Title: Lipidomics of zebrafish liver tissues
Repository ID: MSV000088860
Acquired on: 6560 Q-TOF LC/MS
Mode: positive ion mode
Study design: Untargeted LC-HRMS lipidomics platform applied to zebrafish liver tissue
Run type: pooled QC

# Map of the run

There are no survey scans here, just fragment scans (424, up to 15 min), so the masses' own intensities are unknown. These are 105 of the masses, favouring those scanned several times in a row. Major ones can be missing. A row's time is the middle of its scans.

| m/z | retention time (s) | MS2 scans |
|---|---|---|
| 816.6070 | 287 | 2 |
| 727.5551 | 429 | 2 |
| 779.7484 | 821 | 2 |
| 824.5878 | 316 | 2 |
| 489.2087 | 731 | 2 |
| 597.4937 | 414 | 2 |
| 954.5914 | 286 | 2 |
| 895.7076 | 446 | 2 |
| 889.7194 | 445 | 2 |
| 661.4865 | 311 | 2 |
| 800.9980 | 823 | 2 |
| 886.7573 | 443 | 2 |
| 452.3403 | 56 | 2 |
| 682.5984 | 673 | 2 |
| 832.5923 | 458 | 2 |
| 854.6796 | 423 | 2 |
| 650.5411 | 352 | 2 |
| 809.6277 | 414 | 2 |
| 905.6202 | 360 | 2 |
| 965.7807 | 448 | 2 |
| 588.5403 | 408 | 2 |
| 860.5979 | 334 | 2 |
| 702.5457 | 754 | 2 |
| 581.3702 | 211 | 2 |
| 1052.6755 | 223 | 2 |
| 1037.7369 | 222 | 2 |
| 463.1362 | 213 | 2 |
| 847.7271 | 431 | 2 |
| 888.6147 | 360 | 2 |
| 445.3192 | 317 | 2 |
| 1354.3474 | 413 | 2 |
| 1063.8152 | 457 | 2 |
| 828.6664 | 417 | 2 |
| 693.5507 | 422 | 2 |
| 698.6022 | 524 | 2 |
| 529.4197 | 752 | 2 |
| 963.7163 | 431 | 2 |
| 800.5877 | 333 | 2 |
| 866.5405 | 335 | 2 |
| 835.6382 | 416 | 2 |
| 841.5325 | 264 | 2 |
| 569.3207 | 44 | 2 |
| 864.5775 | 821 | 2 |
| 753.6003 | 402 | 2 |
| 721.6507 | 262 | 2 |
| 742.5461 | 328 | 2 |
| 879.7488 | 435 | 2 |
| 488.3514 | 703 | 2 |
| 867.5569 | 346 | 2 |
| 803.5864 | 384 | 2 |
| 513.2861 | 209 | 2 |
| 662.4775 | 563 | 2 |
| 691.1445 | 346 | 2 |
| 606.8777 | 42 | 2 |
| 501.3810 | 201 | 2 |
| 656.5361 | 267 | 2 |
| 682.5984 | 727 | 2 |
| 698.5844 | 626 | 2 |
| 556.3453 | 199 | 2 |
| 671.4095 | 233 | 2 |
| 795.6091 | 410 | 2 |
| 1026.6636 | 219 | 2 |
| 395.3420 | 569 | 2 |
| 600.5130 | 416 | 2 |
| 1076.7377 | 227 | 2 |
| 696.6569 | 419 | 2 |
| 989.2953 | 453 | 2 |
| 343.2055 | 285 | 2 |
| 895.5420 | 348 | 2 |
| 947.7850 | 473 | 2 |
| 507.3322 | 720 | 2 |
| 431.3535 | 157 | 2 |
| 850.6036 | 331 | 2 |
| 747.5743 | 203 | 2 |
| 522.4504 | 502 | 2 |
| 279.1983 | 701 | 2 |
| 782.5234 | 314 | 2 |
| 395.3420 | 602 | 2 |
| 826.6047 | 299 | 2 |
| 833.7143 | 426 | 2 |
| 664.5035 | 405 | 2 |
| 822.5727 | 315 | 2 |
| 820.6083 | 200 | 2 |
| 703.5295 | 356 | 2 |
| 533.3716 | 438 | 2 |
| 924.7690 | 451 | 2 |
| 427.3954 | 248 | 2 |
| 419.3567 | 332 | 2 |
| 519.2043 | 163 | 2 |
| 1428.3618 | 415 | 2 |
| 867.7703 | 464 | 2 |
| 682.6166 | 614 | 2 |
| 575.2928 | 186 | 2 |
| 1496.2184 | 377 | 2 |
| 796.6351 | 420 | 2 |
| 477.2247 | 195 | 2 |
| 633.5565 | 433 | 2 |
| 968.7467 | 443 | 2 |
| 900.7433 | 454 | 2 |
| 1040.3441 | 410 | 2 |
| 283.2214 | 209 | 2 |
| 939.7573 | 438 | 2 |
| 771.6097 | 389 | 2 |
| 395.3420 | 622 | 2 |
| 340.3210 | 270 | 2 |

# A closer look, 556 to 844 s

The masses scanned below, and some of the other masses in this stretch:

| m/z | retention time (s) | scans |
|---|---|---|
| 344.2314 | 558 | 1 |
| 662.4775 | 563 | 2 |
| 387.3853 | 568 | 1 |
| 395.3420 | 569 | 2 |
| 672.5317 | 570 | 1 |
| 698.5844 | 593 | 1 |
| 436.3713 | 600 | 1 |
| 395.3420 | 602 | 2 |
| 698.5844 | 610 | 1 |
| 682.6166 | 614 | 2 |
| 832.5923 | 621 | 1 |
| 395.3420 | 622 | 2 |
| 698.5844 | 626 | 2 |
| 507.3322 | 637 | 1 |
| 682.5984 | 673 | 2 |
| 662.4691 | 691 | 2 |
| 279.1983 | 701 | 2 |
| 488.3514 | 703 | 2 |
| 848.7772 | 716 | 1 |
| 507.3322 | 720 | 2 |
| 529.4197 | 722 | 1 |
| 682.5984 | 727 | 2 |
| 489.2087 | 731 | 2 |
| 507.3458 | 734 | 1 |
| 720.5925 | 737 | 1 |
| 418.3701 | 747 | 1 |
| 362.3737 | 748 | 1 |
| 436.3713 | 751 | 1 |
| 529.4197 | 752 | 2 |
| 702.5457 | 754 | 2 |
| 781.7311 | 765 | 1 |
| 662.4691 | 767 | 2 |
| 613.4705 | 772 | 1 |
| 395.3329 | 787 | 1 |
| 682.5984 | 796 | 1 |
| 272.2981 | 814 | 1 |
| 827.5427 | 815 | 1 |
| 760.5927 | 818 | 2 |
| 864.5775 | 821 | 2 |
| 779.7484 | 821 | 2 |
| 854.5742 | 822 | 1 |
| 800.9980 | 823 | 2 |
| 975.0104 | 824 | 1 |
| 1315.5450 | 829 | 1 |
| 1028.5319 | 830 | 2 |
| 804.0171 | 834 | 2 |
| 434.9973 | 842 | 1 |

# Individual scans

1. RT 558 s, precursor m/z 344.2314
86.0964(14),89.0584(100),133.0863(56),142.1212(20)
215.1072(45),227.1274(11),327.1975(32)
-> Best ion formula, uncertain: C14H34NO8+. This spectrum alone may not be enough to confirm it.

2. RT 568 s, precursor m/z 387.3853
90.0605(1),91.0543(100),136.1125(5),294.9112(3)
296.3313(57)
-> Fragments with one fitting formula: 136.1125 C9H14N+, 91.0543 C7H7+. Often a marker: 91.0543 (benzyl or tropylium); isomers are possible. Formula: undetermined. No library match.

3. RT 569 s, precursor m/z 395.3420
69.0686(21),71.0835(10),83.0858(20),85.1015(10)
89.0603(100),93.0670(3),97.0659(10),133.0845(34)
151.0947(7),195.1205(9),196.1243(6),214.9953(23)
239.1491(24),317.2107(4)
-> Fragments with one fitting formula: 89.0603 C4H9O2+, 85.1015 C6H13+, 83.0858 C6H11+. Often a marker: 89.0603 (polyethylene glycol unit); isomers are possible. Formula: undetermined. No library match.

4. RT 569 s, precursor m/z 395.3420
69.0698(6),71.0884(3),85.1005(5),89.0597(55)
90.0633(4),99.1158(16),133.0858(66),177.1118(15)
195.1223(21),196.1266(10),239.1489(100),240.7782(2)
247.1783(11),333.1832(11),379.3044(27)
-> Fragments with one fitting formula: 99.1158 C7H15+, 89.0597 C4H9O2+, 69.0698 C5H9+. Often a marker: 89.0597 (polyethylene glycol unit); isomers are possible. Formula: undetermined. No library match.

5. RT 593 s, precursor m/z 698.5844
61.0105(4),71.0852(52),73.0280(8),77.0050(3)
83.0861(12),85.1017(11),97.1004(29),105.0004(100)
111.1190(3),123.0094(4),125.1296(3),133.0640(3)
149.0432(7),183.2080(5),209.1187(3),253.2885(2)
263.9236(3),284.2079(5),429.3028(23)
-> Fragments with one fitting formula: 97.1004 C7H13+, 85.1017 C6H13+, 83.0861 C6H11+, 73.0280 C3H5O2+, 71.0852 C5H11+. Formula: undetermined. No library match.

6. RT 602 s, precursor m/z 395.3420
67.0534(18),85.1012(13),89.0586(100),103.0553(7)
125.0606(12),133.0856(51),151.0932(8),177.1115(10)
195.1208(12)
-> Fragments with one fitting formula: 125.0606 C7H9O2+, 89.0586 C4H9O2+, 85.1012 C6H13+, 67.0534 C5H7+. Often a marker: 89.0586 (polyethylene glycol unit); isomers are possible. Formula: undetermined. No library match.

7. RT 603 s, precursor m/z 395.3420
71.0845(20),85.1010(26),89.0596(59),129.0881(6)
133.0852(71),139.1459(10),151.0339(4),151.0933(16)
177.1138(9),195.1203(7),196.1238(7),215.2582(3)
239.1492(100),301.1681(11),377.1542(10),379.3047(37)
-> Fragments with one fitting formula: 89.0596 C4H9O2+, 85.1010 C6H13+, 71.0845 C5H11+. Often a marker: 89.0596 (polyethylene glycol unit); isomers are possible. Formula: undetermined. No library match.

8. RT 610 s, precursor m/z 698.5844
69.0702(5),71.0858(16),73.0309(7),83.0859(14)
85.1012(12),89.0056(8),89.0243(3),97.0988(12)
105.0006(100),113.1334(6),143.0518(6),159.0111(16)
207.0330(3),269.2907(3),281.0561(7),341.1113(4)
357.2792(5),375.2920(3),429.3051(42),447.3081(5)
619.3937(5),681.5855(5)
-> Fragments with one fitting formula: 113.1334 C8H17+, 85.1012 C6H13+, 83.0859 C6H11+, 71.0858 C5H11+. Formula: undetermined. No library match.

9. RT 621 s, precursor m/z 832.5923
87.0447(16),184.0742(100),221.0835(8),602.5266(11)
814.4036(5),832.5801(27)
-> [M+H]+ of PC 40:7, C48H82NO8P (rule-based lipid annotation). Only the total of carbons and double bonds is known.
Fragment ions:
  m/z 832.5801 C48H83NO8P+ precursor
  m/z 87.0447 C4H7O2+

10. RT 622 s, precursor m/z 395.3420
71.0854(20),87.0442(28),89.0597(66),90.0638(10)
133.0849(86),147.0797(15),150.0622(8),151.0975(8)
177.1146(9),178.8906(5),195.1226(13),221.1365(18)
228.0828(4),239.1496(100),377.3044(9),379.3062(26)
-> Fragments with one fitting formula: 89.0597 C4H9O2+, 87.0442 C4H7O2+, 71.0854 C5H11+. Often a marker: 89.0597 (polyethylene glycol unit); isomers are possible. Formula: undetermined. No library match.

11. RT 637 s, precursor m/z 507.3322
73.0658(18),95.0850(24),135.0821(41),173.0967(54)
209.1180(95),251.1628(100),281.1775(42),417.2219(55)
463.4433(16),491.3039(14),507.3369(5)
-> Fragments with one fitting formula: 95.0850 C7H11+, 73.0658 C4H9O+. Formula: undetermined. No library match.

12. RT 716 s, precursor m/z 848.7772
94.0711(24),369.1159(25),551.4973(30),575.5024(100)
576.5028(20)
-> C53H102NO6+; most likely C53H98O6 as [M+NH4]+. No structure assigned. Class: Glycerolipids.
Fragment ions:
  m/z 575.5024 C37H67O4+

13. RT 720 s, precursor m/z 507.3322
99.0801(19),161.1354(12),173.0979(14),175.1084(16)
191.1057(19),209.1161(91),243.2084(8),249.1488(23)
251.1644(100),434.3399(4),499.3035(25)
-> Tentative formulas, best first: C27H48NaO7+, score 0.16. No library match.

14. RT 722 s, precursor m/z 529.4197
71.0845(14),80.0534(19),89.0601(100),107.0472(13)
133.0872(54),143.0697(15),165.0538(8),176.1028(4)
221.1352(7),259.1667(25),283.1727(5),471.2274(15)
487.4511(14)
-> Best ion formula, uncertain: C26H58NO9+. The selected precursor is its M+1 isotope peak.

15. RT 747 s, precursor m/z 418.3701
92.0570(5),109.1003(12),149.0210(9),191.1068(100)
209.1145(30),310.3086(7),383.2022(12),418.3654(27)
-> Best ion formula, uncertain: C27H48NO2+.
Fragment ions:
  m/z 418.3654 C27H48NO2+ precursor
  m/z 310.3086 C20H40NO+ (loss of C7H8O)
  m/z 191.1068 C12H15O2+
  m/z 109.1003 C8H13+

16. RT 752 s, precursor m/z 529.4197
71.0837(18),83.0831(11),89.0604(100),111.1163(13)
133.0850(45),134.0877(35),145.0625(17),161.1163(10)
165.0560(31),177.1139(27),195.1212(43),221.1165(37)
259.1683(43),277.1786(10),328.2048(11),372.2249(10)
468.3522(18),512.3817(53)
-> Best ion formula, uncertain: C26H58NO9+. The selected precursor is its M+1 isotope peak.

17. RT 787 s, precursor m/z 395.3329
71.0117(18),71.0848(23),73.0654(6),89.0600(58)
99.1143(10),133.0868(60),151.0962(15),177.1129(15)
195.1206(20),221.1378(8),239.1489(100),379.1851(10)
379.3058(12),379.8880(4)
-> Fragments with one fitting formula: 133.0868 C6H13O3+, 89.0600 C4H9O2+, 73.0654 C4H9O+, 71.0848 C5H11+, 71.0117 C3H3O2+. Often a marker: 133.0868 (polyethylene glycol unit), 89.0600 (polyethylene glycol unit); isomers are possible. Formula: undetermined. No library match.

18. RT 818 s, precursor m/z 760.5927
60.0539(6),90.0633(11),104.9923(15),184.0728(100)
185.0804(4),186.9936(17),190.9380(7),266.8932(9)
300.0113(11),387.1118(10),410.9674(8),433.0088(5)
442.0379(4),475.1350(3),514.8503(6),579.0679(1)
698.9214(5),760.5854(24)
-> PC 34:1, C42H82NO8P, [M+H]+; phosphatidylcholine by its class-specific fragments.
Fragment ions:
  m/z 760.5854 C42H83NO8P+ precursor
  m/z 190.9380 C4O7P+
  m/z 185.0804 C9H13O4+
  m/z 184.0728 C5H15NO4P+

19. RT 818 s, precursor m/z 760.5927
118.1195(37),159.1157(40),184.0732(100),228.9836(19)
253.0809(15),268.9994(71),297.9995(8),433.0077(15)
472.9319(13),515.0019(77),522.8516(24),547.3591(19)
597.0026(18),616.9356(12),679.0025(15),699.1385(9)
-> PC 34:1, C42H82NO8P, [M+H]+; phosphatidylcholine by its class-specific fragments.
Fragment ions:
  m/z 184.0732 C5H15NO4P+
  m/z 159.1157 C12H15+

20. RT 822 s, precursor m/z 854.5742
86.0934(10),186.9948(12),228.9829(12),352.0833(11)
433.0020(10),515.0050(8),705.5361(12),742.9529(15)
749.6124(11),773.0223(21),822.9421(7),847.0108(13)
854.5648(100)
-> Best ion formula, uncertain: C48H82NNaO8P+. This ion alone may not settle the call.

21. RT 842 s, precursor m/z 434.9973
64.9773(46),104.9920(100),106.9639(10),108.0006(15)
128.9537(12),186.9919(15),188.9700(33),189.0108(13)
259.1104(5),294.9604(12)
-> Likely inorganic or metal-containing ion.

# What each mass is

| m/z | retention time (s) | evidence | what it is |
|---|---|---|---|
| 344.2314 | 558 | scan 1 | tentatively C14H34NO8+ |
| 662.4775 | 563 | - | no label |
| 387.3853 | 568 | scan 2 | no label |
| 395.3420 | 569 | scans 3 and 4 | no label |
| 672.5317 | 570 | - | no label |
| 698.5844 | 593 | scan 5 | no label |
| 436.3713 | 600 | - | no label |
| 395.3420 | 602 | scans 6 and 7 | no label |
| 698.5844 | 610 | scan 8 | no label |
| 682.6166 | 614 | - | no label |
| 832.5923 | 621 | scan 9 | PC 40:7, C48H82NO8P [M+H]+ |
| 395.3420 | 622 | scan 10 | no label |
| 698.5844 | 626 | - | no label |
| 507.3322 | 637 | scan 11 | no label |
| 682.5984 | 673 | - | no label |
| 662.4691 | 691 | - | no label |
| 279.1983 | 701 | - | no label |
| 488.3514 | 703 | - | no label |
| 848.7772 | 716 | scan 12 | probably C53H98O6 [M+NH4]+ |
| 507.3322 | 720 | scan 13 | no label |
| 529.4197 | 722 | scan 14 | perhaps an isotope peak of C26H58NO9+ |
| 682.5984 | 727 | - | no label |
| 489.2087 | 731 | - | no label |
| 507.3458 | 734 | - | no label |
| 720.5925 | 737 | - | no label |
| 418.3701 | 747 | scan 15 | tentatively C27H48NO2+ |
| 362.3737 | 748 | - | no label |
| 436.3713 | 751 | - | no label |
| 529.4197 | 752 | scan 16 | perhaps an isotope peak of C26H58NO9+ |
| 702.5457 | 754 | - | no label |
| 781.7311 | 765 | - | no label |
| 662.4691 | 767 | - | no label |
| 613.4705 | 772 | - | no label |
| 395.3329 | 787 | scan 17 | no label |
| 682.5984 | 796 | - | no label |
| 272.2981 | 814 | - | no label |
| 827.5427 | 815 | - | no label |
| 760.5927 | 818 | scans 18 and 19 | PC 34:1, C42H82NO8P [M+H]+ |
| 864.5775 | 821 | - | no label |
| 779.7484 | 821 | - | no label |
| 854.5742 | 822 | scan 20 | tentatively C48H82NNaO8P+ |
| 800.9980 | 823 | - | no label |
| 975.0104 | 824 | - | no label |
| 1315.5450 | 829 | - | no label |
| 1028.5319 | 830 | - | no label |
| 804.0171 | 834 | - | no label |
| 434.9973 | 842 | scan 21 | probably an inorganic or metal-containing ion |